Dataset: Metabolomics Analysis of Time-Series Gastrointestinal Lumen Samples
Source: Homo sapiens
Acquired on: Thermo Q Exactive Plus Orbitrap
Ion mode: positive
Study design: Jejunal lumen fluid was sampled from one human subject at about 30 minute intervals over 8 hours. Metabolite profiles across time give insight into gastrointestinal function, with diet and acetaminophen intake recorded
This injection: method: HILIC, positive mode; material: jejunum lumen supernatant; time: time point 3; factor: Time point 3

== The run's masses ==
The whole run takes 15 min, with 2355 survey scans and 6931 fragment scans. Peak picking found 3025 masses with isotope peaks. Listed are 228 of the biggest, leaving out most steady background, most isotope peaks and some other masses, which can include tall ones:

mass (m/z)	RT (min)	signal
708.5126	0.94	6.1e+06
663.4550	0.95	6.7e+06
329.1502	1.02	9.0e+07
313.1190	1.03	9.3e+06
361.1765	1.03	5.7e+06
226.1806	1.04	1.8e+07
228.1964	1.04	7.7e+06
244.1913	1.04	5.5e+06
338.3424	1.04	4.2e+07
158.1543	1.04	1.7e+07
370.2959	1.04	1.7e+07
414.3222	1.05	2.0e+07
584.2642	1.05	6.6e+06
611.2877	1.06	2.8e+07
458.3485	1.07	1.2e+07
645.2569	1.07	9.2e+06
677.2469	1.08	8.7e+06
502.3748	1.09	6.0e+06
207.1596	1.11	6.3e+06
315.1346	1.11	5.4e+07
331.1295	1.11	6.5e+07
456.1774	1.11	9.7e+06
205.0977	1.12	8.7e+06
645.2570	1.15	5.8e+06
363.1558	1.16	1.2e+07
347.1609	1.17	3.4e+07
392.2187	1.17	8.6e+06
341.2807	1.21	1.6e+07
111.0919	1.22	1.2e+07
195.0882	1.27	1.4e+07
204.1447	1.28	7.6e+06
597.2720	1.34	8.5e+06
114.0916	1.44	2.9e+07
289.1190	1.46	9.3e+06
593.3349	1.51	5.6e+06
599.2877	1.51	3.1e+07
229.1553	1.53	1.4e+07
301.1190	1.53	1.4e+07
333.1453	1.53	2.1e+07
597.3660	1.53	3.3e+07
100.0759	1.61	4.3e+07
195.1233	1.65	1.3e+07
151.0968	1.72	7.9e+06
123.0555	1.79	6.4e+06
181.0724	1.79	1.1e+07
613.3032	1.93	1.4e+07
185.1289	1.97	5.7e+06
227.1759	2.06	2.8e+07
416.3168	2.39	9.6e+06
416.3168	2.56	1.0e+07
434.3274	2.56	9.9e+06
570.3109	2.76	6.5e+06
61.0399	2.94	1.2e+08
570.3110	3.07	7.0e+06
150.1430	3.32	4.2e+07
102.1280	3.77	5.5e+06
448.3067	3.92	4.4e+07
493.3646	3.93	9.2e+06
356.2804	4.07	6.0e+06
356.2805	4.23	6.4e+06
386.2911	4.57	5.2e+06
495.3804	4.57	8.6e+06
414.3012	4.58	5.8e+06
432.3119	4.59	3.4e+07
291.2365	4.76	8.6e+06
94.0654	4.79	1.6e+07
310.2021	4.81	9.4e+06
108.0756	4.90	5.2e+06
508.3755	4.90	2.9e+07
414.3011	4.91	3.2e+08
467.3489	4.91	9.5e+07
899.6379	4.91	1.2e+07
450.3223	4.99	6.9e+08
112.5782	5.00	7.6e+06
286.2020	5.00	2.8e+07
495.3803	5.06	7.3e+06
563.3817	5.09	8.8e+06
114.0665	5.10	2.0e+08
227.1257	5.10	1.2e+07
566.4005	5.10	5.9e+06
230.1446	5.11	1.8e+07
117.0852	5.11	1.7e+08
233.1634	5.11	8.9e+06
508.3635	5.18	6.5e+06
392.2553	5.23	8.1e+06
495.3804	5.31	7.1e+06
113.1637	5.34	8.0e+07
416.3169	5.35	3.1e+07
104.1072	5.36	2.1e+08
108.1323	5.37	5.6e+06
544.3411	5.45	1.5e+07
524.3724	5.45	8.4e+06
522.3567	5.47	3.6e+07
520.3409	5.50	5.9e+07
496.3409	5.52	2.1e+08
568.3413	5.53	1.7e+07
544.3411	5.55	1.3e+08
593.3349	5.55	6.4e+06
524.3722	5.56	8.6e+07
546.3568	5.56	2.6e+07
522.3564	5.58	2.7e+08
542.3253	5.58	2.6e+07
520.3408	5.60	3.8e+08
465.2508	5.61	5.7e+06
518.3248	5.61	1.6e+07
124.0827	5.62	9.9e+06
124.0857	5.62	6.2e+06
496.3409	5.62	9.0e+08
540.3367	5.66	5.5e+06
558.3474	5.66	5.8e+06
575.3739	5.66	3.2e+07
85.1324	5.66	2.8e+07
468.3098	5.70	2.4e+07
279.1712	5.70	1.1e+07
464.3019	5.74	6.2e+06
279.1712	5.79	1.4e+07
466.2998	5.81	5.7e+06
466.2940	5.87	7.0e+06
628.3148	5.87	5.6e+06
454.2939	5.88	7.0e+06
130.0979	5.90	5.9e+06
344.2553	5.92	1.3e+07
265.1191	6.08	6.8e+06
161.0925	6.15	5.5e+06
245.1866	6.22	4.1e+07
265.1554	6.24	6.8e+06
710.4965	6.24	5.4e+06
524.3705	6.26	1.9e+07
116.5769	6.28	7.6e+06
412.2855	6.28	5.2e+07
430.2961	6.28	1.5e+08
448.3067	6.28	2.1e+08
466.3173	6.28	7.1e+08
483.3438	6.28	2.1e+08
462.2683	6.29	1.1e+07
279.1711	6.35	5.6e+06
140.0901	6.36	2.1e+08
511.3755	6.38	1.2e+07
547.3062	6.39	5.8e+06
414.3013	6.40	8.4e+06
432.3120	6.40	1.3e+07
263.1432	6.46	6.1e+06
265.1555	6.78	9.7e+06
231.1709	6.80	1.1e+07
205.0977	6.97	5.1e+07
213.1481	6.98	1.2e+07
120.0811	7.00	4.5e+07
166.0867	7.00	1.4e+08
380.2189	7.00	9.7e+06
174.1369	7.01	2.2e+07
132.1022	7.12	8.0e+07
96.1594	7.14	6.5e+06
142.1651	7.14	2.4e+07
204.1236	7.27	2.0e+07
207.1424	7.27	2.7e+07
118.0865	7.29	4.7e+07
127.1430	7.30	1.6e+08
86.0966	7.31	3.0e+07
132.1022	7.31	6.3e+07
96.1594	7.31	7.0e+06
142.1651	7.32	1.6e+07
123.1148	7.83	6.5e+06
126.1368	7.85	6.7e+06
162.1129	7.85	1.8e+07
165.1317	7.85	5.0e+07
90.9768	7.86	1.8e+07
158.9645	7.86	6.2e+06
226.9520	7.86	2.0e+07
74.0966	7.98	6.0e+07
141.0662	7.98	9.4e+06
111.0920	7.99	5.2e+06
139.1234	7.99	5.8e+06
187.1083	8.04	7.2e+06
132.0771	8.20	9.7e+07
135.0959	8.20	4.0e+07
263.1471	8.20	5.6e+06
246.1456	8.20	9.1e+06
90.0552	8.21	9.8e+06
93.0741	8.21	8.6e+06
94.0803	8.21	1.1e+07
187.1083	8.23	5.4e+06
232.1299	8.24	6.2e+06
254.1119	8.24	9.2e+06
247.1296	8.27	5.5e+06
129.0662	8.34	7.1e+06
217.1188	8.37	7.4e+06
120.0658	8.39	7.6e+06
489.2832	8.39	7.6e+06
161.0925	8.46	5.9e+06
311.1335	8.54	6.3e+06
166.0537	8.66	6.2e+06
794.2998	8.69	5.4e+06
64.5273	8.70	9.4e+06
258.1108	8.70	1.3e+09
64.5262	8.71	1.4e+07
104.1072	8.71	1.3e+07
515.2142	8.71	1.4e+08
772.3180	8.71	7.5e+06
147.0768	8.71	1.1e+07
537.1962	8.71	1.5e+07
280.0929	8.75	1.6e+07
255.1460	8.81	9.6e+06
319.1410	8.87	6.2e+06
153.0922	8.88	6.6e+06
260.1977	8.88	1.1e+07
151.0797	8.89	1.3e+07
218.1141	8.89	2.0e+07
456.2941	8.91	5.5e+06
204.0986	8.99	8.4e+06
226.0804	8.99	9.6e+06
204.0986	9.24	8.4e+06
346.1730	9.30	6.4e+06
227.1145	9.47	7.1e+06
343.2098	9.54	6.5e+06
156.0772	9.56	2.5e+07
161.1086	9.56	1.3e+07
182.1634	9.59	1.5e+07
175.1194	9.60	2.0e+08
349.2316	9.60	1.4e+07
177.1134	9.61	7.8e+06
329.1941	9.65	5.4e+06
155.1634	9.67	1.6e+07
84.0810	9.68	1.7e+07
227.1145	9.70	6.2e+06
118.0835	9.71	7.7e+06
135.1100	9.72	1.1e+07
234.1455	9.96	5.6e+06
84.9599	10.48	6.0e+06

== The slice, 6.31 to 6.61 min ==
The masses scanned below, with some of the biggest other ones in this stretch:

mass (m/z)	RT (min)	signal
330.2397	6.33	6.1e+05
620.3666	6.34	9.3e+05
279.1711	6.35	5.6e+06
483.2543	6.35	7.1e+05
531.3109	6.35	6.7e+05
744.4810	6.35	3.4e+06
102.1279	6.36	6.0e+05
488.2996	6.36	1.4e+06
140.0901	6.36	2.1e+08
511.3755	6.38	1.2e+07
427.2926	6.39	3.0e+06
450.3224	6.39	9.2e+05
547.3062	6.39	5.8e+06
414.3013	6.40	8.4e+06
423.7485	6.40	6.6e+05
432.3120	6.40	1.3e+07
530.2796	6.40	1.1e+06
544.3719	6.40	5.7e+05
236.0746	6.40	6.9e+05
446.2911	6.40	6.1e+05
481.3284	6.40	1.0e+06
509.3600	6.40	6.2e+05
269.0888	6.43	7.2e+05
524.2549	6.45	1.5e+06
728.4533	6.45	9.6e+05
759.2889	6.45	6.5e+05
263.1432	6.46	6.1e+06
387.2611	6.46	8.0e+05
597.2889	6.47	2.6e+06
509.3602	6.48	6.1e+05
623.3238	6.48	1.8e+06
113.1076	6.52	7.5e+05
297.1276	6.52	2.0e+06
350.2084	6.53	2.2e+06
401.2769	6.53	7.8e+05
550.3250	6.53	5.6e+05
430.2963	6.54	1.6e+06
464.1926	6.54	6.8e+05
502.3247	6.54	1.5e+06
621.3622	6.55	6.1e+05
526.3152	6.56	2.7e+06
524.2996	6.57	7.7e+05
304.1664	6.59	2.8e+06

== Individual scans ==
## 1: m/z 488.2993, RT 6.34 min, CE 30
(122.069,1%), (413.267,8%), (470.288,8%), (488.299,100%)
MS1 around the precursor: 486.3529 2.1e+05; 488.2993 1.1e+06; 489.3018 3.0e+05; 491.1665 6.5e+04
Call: glycocholic acid, CC(CCC(=O)NCC(=O)O)C1CCC2C3C(O)CC4CC(O)CCC4(C)C3CC(O)C12C or a close isomer (C26H43NO6, [M+Na]+). (p = 0.97).
Fragment ions: m/z 413.267 C24H38NaO4+ (loss of C2H5NO2); m/z 470.288 C26H41NNaO5+ (loss of H2O); m/z 488.299 C26H43NNaO6+ precursor
Structure candidates for C26H43NO6 [M+Na]+, most likely first: 36% glycocholic acid, CC(CCC(=O)NCC(=O)O)C1CCC2C3C(O)CC4CC(O)CCC4(C)C3CC(O)C12C; 8% glycohyocholic acid, CC(CCC(=O)NCC(=O)O)C1CCC2C3C(O)C(O)C4CC(O)CCC4(C)C3CCC12C; 7% CC(CCC(=O)NCC(=O)O)C1CCC2C3CC(O)C4CC(O)CCC4(C)C3CC(O)C12C; 5% CC(CCC(=O)NCC(=O)O)C1CCC2C3(O)CCC4CC(O)CCC4(C)C3CC(O)C12C; 44% other

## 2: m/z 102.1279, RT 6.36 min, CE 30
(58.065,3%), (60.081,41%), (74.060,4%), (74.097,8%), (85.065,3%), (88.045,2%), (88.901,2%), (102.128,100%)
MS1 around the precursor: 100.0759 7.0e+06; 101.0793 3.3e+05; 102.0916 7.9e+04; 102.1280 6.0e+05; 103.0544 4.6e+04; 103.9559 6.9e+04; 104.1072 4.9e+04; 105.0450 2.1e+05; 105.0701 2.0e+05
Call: The ion is C6H16N+. (p = 1.00). Class: Organonitrogen compounds.
Fragment ions: m/z 58.065 C3H8N+ (loss of C3H8); m/z 60.081 C3H10N+ (loss of C3H6); m/z 74.097 C4H12N+ (loss of C2H4); m/z 102.128 C6H16N+ precursor

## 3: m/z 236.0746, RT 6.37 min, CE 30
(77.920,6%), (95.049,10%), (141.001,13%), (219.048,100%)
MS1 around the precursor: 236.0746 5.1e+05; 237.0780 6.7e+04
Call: C12H10O2S, seen as [M+NH4]+; assigned to Diphenylsulfone, O=S(=O)(c1ccccc1)c1ccccc1. (p = 0.95). Class: Benzene and substituted derivatives.
Fragment ions: m/z 95.049 C6H7O+; m/z 141.001 C6H5O2S+ from *S(=O)(=O)c1ccccc1; m/z 219.048 C12H11O2S+ (loss of NH3)
Structure candidates for C12H10O2S [M+NH4]+, most likely first: 95% Diphenylsulfone, O=S(=O)(c1ccccc1)c1ccccc1; 5% other

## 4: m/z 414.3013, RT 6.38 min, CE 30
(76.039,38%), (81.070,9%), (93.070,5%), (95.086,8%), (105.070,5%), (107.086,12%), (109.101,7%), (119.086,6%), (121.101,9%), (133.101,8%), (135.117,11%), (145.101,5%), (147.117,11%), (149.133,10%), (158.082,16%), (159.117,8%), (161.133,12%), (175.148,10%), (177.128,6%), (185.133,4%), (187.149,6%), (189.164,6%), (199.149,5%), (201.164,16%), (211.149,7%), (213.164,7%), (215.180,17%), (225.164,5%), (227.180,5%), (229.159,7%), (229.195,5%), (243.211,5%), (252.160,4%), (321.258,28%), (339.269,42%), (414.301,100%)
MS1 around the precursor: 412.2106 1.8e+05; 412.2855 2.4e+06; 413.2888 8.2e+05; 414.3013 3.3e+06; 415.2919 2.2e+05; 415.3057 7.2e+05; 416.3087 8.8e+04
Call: The ion is C26H40NO3+. (p = 1.00). Class: Steroids and steroid derivatives. May be an in-source fragment.
Fragment ions: m/z 76.039 C2H6NO2+; m/z 81.070 C6H9+; m/z 93.070 C7H9+; m/z 95.086 C7H11+; m/z 105.070 C8H9+; m/z 107.086 C8H11+; m/z 109.101 C8H13+; m/z 119.086 C9H11+; m/z 121.101 C9H13+; m/z 133.101 C10H13+; m/z 135.117 C10H15+; m/z 145.101 C11H13+; m/z 147.117 C11H15+; m/z 149.133 C11H17+; m/z 158.082 C7H12NO3+; m/z 159.117 C12H15+; m/z 161.133 C12H17+; m/z 175.148 C13H19+; m/z 177.128 C12H17O+; m/z 185.133 C14H17+; m/z 187.149 C14H19+; m/z 189.164 C14H21+; m/z 199.149 C15H19+; m/z 201.164 C15H21+; m/z 211.149 C16H19+; m/z 213.164 C16H21+; m/z 215.180 C16H23+; m/z 225.164 C17H21+; m/z 227.180 C17H23+; m/z 229.159 C16H21O+; m/z 229.195 C17H25+; m/z 243.211 C18H27+; m/z 252.160 C14H22NO3+; m/z 321.258 C24H33+ (loss of C2H7NO3); m/z 339.269 C24H35O+ (loss of C2H5NO2); m/z 414.301 C26H40NO3+ precursor

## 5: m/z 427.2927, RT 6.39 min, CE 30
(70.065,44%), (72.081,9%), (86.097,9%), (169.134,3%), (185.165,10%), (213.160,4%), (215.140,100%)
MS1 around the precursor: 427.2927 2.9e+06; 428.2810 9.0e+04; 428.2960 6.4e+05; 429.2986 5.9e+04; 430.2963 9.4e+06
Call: C21H39N4O5+; most likely C21H38N4O5 as [M+H]+. No structure assigned. (p = 1.00). Class: Polypeptides.
Fragment ions: m/z 70.065 C4H8N+; m/z 72.081 C4H10N+; m/z 86.097 C5H12N+; m/z 185.165 C10H21N2O+; m/z 215.140 C10H19N2O3+
Structure candidates for C21H38N4O5 [M+H]+, most likely first: 15% CC(C)CC(NC(=O)C(N)C(C)C)C(=O)N1CCCC1C(=O)NC(C(=O)O)C(C)C; 7% CCC(C)C(NC(=O)C(N)C(C)C)C(=O)N1CCCC1C(=O)NC(C(=O)O)C(C)C (in silico); 78% other

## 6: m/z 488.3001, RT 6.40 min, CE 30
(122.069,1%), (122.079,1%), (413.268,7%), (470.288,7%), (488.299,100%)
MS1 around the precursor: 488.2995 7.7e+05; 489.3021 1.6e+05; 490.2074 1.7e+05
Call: glycocholic acid, CC(CCC(=O)NCC(=O)O)C1CCC2C3C(O)CC4CC(O)CCC4(C)C3CC(O)C12C or a close isomer (C26H43NO6, [M+Na]+). (p = 0.97). Class: Steroids and steroid derivatives.
Fragment ions: m/z 413.268 C24H38NaO4+ (loss of C2H5NO2); m/z 470.288 C26H41NNaO5+ (loss of H2O); m/z 488.299 C26H43NNaO6+ precursor
Structure candidates for C26H43NO6 [M+Na]+, most likely first: 36% glycocholic acid, CC(CCC(=O)NCC(=O)O)C1CCC2C3C(O)CC4CC(O)CCC4(C)C3CC(O)C12C; 8% glycohyocholic acid, CC(CCC(=O)NCC(=O)O)C1CCC2C3C(O)C(O)C4CC(O)CCC4(C)C3CCC12C; 7% CC(CCC(=O)NCC(=O)O)C1CCC2C3CC(O)C4CC(O)CCC4(C)C3CC(O)C12C; 5% CC(CCC(=O)NCC(=O)O)C1CCC2C3(O)CCC4CC(O)CCC4(C)C3CC(O)C12C; 44% other

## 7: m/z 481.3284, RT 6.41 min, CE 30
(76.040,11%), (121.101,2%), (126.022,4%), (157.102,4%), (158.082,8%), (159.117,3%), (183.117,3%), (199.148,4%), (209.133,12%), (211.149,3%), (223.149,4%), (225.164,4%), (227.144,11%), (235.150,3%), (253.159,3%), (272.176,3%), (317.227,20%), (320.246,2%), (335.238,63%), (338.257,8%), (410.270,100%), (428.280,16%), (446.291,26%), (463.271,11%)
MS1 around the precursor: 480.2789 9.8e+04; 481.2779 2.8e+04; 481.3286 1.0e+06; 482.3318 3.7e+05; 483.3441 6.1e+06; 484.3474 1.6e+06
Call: C26H45N2O6+; most likely C26H41NO6 as [M+NH4]+. No structure assigned. (p = 0.98).
Fragment ions: m/z 76.040 C2H6NO2+; m/z 158.082 C7H12NO3+; m/z 209.133 C16H17+; m/z 223.149 C17H19+; m/z 227.144 C16H19O+; m/z 317.227 C24H29+; m/z 335.238 C24H31O+; m/z 410.270 C26H36NO3+; m/z 428.280 C26H38NO4+ (loss of 2 H2O + NH3); m/z 446.291 C26H40NO5+ (loss of H2O + NH3)
Structure candidates for C26H41NO6 [M+NH4]+, most likely first: 28% 7-oxo-glycodeoxycholate, CC(CCC(=O)NCC(=O)O)C1CCC2C3C(=O)CC4CC(O)CCC4(C)C3CC(O)C12C; 72% other

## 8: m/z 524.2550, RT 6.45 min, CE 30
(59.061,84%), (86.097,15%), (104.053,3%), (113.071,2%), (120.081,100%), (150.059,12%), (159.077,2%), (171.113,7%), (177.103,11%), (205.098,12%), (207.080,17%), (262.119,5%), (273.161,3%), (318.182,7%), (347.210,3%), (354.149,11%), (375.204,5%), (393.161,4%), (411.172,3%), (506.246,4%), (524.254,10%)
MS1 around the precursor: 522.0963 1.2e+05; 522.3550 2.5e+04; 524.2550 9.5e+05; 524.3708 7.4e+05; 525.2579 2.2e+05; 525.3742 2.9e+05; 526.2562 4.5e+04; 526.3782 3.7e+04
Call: C24H38N5O6S+; most likely C24H37N5O6S as [M+H]+. No structure assigned. (p = 0.77).
Fragment ions: m/z 59.061 C2H7N2+; m/z 86.097 C5H12N+; m/z 120.081 C8H10N+; m/z 150.059 C5H12NO2S+; m/z 171.113 C8H15N2O2+; m/z 177.103 C10H13N2O+; m/z 205.098 C11H13N2O2+; m/z 262.119 C13H16N3O3+; m/z 318.182 C17H24N3O3+; m/z 354.149 C16H24N3O4S+; m/z 375.204 C19H27N4O4+; m/z 524.254 C24H38N5O6S+ precursor
Structure candidates for C24H37N5O6S [M+H]+, most likely first: 23% CSCCC(NC(=O)C(CC(C)C)NC(=O)CNC(=O)CNC(=O)C(N)Cc1ccccc1)C(=O)O; 9% CSCCC(NC(=O)C(CC(C)C)NC(=O)CNC(=O)C(N)Cc1ccccc1)C(=O)NCC(=O)O; 9% CSCCC(NC(=O)CNC(=O)C(CC(C)C)NC(=O)CNC(=O)C(N)Cc1ccccc1)C(=O)O (in silico); 59% other

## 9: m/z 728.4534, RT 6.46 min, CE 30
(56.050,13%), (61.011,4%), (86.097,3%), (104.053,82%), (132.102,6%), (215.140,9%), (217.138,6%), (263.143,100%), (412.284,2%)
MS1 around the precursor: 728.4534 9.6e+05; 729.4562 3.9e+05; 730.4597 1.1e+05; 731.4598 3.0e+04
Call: Tentative formulas, best first: C37H66N3O9S+, score 0.09. Small ions: 132.102 C6H14NO2+, 56.050 C3H6N+.

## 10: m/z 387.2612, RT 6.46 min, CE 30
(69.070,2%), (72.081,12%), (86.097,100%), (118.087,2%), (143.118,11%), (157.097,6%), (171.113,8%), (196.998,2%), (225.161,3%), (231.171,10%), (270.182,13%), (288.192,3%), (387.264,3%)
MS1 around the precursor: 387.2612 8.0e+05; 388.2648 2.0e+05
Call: C18H35N4O5+; most likely C18H34N4O5 as [M+H]+. No structure assigned. (p = 0.97). Class: Polypeptides.
Fragment ions: m/z 72.081 C4H10N+; m/z 86.097 C5H12N+; m/z 143.118 C7H15N2O+; m/z 157.097 C7H13N2O2+; m/z 171.113 C8H15N2O2+; m/z 231.171 C11H23N2O3+; m/z 270.182 C13H24N3O3+; m/z 387.264 C18H35N4O5+ precursor

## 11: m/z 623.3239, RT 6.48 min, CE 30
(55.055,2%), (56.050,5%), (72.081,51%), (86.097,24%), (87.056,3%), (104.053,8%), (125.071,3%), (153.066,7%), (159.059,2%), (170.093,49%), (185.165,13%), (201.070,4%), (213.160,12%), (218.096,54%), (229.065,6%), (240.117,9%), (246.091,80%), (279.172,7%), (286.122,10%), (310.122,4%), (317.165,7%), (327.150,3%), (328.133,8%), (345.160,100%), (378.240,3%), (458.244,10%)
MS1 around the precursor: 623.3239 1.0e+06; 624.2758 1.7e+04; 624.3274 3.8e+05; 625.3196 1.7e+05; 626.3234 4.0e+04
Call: C29H47N6O7S+; most likely C29H46N6O7S as [M+H]+. No structure assigned. (p = 0.99). Class: Carboxylic acids and derivatives.
Fragment ions: m/z 56.050 C3H6N+; m/z 72.081 C4H10N+; m/z 86.097 C5H12N+; m/z 104.053 C4H10NS+; m/z 153.066 C7H9N2O2+; m/z 170.093 C7H12N3O2+; m/z 185.165 C10H21N2O+; m/z 213.160 C11H21N2O2+; m/z 240.117 C11H18N3OS+; m/z 279.172 C15H23N2O3+; m/z 286.122 C12H20N3O3S+; m/z 345.160 C14H25N4O4S+
Structure candidates for C29H46N6O7S [M+H]+, most likely first: 12% CSCCC(NC(=O)C(N)CC(N)=O)C(=O)NC(C(=O)NC(CC(C)C)C(=O)NC(Cc1ccccc1)C(=O)O)C(C)C (in silico); 88% other

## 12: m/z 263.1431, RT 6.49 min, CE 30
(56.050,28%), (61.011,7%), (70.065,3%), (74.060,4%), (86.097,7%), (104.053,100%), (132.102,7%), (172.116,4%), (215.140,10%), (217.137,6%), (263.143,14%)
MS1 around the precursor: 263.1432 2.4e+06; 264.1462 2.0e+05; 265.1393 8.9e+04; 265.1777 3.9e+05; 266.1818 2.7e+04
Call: The ion is C11H23N2O3S+. (p = 1.00).
Fragment ions: m/z 56.050 C3H6N+; m/z 61.011 C2H5S+; m/z 86.097 C5H12N+; m/z 104.053 C4H10NS+; m/z 132.102 C6H14NO2+; m/z 215.140 C10H19N2O3+ (loss of CH4S); m/z 217.137 C10H21N2OS+ (loss of CH2O2); m/z 263.143 C11H23N2O3S+ precursor

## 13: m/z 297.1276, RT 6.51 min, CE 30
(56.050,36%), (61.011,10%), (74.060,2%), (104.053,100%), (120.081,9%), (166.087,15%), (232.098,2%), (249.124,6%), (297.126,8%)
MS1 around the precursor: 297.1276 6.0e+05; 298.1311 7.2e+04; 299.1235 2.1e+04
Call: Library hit: H-Met-Phe-OH; C14H20N2O3S; [M+H]+; CSCCC(N)C(=O)NC(Cc1ccccc1)C(=O)O.
Fragment ions: m/z 56.050 C3H6N+; m/z 61.011 C2H5S+; m/z 74.060 C3H8NO+; m/z 104.053 C4H10NS+ from *C(N)CCSC; m/z 120.081 C8H10N+ phenylalanine immonium; m/z 166.087 C9H12NO2+ from *NC(Cc1ccccc1)C(=O)O; m/z 232.098 C13H14NO3+; m/z 249.124 C13H17N2O3+ (loss of CH4S); m/z 297.126 C14H21N2O3S+ precursor

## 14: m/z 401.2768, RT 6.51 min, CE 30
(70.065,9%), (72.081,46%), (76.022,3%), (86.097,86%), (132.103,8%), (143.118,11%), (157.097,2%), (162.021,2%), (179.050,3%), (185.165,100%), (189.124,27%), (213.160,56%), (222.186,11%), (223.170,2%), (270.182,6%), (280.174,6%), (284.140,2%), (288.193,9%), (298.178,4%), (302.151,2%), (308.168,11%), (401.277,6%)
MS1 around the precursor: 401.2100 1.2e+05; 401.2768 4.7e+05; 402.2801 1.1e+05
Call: C19H37N4O5+; most likely C19H36N4O5 as [M+H]+. No structure assigned. (p = 0.97). Class: Polypeptides.
Fragment ions: m/z 70.065 C4H8N+; m/z 72.081 C4H10N+; m/z 86.097 C5H12N+; m/z 132.103 C6H14NO2+; m/z 143.118 C7H15N2O+; m/z 185.165 C10H21N2O+; m/z 189.124 C8H17N2O3+; m/z 213.160 C11H21N2O2+; m/z 222.186 C14H24NO+; m/z 270.182 C13H24N3O3+; m/z 288.193 C13H26N3O4+; m/z 401.277 C19H37N4O5+ precursor

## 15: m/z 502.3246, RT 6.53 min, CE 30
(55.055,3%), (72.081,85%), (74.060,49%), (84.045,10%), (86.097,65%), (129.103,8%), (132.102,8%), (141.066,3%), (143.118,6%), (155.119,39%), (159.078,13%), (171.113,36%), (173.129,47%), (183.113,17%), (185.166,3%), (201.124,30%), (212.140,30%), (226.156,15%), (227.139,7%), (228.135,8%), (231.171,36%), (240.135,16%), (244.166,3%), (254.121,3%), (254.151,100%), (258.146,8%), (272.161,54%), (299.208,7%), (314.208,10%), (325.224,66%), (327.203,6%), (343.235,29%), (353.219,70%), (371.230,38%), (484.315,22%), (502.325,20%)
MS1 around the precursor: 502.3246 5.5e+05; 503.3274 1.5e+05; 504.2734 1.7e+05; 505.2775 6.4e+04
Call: C23H44N5O7+; most likely C23H43N5O7 as [M+H]+. No structure assigned. (p = 0.99). Class: Polypeptides.
Fragment ions: m/z 72.081 C4H10N+; m/z 74.060 C3H8NO+; m/z 84.045 C4H6NO+; m/z 86.097 C5H12N+; m/z 129.103 C6H13N2O+; m/z 132.102 C6H14NO2+; m/z 143.118 C7H15N2O+; m/z 155.119 C8H15N2O+; m/z 171.113 C8H15N2O2+; m/z 173.129 C8H17N2O2+; m/z 183.113 C9H15N2O2+; m/z 201.124 C9H17N2O3+; m/z 212.140 C10H18N3O2+; m/z 226.156 C11H20N3O2+; m/z 227.139 C11H19N2O3+; m/z 228.135 C10H18N3O3+; m/z 231.171 C11H23N2O3+; m/z 240.135 C11H18N3O3+; m/z 254.151 C12H20N3O3+; m/z 258.146 C11H20N3O4+; m/z 272.161 C12H22N3O4+; m/z 299.208 C14H27N4O3+; m/z 314.208 C15H28N3O4+; m/z 325.224 C16H29N4O3+; m/z 327.203 C15H27N4O4+; m/z 343.235 C16H31N4O4+; m/z 353.219 C17H29N4O4+; m/z 371.230 C17H31N4O5+; m/z 484.315 C23H42N5O6+ (loss of H2O); m/z 502.325 C23H44N5O7+ precursor

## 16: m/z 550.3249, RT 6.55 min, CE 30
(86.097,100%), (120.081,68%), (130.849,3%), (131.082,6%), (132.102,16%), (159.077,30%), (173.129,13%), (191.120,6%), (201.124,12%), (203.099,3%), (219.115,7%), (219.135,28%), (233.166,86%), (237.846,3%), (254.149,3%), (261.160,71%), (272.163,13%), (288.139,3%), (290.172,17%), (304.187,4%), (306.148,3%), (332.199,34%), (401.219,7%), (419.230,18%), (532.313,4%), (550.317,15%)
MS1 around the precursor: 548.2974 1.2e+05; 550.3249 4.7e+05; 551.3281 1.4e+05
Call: Best ion formula, uncertain: C27H44N5O7+. (p = 0.80).
Fragment ions: m/z 86.097 C5H12N+; m/z 120.081 C8H10N+; m/z 131.082 C5H11N2O2+; m/z 132.102 C6H14NO2+; m/z 159.077 C6H11N2O3+; m/z 173.129 C8H17N2O2+; m/z 201.124 C9H17N2O3+; m/z 219.135 C9H19N2O4+; m/z 233.166 C14H21N2O+; m/z 261.160 C15H21N2O2+; m/z 290.172 C12H24N3O5+; m/z 332.199 C18H26N3O3+; m/z 401.219 C21H29N4O4+; m/z 419.230 C21H31N4O5+; m/z 532.313 C27H42N5O6+ (loss of H2O)

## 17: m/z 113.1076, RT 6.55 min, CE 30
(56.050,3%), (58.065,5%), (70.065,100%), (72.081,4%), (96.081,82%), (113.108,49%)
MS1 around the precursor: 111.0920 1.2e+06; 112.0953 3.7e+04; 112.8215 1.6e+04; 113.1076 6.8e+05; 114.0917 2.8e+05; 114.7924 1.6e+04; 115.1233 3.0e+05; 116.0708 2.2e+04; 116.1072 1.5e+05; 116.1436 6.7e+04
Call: C6H13N2+; most likely C6H12N2 as [M+H]+. No structure assigned. (p = 0.96).
Fragment ions: m/z 58.065 C3H8N+ (loss of C3H5N); m/z 70.065 C4H8N+ (loss of C2H5N); m/z 96.081 C6H10N+ (loss of NH3); m/z 113.108 C6H13N2+ precursor

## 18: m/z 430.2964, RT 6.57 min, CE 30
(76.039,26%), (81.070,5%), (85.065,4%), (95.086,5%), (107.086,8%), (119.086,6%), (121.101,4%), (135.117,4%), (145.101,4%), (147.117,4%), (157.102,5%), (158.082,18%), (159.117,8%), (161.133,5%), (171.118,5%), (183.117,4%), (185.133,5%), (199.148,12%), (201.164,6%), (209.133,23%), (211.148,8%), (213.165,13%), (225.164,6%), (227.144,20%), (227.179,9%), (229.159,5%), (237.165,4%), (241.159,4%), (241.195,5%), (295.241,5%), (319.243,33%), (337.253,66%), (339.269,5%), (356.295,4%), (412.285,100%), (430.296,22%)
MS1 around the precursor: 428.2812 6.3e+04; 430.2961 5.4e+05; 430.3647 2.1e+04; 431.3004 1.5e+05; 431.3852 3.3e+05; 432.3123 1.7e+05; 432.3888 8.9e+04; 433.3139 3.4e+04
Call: The ion is C26H40NO4+. (p = 1.00). Class: Steroids and steroid derivatives.
Fragment ions: m/z 76.039 C2H6NO2+; m/z 81.070 C6H9+; m/z 85.065 C5H9O+; m/z 95.086 C7H11+; m/z 107.086 C8H11+; m/z 119.086 C9H11+; m/z 121.101 C9H13+; m/z 145.101 C11H13+; m/z 147.117 C11H15+; m/z 157.102 C12H13+; m/z 158.082 C7H12NO3+; m/z 159.117 C12H15+; m/z 161.133 C12H17+; m/z 171.118 C13H15+; m/z 185.133 C14H17+; m/z 199.148 C15H19+; m/z 201.164 C15H21+; m/z 209.133 C16H17+; m/z 211.148 C16H19+; m/z 213.165 C16H21+; m/z 225.164 C17H21+; m/z 227.144 C16H19O+; m/z 227.179 C17H23+; m/z 229.159 C16H21O+; m/z 237.165 C18H21+; m/z 241.159 C17H21O+; m/z 241.195 C18H25+; m/z 319.243 C24H31+; m/z 337.253 C24H33O+ (loss of C2H7NO3); m/z 339.269 C24H35O+ (loss of C2H5NO3); m/z 412.285 C26H38NO3+ (loss of H2O); m/z 430.296 C26H40NO4+ precursor

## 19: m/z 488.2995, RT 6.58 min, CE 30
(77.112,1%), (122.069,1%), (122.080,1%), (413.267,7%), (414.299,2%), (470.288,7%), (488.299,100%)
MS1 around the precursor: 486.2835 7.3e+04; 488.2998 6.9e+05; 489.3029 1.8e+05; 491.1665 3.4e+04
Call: glycocholic acid, CC(CCC(=O)NCC(=O)O)C1CCC2C3C(O)CC4CC(O)CCC4(C)C3CC(O)C12C or a close isomer (C26H43NO6, [M+Na]+). (p = 0.97). Class: Steroids and steroid derivatives.
Fragment ions: m/z 413.267 C24H38NaO4+ (loss of C2H5NO2); m/z 414.299 C24H41NNaO3+ (loss of C2H2O3); m/z 470.288 C26H41NNaO5+ (loss of H2O); m/z 488.299 C26H43NNaO6+ precursor
Structure candidates for C26H43NO6 [M+Na]+, most likely first: 36% glycocholic acid, CC(CCC(=O)NCC(=O)O)C1CCC2C3C(O)CC4CC(O)CCC4(C)C3CC(O)C12C; 8% glycohyocholic acid, CC(CCC(=O)NCC(=O)O)C1CCC2C3C(O)C(O)C4CC(O)CCC4(C)C3CCC12C; 7% CC(CCC(=O)NCC(=O)O)C1CCC2C3CC(O)C4CC(O)CCC4(C)C3CC(O)C12C; 5% CC(CCC(=O)NCC(=O)O)C1CCC2C3(O)CCC4CC(O)CCC4(C)C3CC(O)C12C; 44% other

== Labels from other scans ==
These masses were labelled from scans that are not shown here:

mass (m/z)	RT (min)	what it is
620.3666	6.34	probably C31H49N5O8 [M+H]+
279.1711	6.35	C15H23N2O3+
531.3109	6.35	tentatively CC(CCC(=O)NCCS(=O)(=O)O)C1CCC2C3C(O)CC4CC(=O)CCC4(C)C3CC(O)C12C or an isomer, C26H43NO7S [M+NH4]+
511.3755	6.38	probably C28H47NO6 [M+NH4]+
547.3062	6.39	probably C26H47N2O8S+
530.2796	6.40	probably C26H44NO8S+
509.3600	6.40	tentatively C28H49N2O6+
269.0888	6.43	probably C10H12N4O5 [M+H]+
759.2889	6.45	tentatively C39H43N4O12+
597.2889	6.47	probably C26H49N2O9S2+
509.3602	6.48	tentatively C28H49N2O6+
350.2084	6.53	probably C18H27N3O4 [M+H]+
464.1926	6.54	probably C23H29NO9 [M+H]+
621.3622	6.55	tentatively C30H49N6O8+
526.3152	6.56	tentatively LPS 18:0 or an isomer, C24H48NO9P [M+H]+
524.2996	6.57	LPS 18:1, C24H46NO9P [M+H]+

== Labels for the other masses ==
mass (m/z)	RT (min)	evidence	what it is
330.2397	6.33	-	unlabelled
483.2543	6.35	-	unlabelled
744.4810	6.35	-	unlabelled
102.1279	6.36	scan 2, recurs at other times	C6H16N+ (perhaps background, or a peak's tail)
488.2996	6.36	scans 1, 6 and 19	glycocholic acid or an isomer, C26H43NO6 [M+Na]+
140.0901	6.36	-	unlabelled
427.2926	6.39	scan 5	probably C21H38N4O5 [M+H]+
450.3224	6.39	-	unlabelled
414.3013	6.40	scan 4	C26H40NO3+
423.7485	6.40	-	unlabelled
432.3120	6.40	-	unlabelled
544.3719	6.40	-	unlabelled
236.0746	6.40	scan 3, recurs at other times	Diphenylsulfone, C12H10O2S [M+NH4]+, usually a lab contaminant (perhaps background, or a peak's tail)
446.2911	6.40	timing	probably [M+H-H2O]+ of the molecule that gives 481.3284 (C26H41NO6)
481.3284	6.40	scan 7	probably C26H41NO6 [M+NH4]+
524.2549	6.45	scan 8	probably C24H37N5O6S [M+H]+
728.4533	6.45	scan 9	unlabelled
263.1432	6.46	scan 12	C11H23N2O3S+
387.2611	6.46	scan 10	probably C18H34N4O5 [M+H]+
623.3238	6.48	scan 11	probably C29H46N6O7S [M+H]+
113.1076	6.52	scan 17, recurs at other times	probably C6H12N2 [M+H]+ (perhaps background, or a peak's tail)
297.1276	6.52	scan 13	putatively H-Met-Phe-OH, C14H20N2O3S [M+H]+
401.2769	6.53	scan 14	probably C19H36N4O5 [M+H]+
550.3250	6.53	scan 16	tentatively C27H44N5O7+
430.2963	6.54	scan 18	C26H40NO4+
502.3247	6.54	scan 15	probably C23H43N5O7 [M+H]+
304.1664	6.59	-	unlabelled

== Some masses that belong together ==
- At 6.40 min, 2 masses probably come from one molecule, C26H41NO6: 481.3284 [M+NH4]+ and 446.2911 [M+H-H2O]+.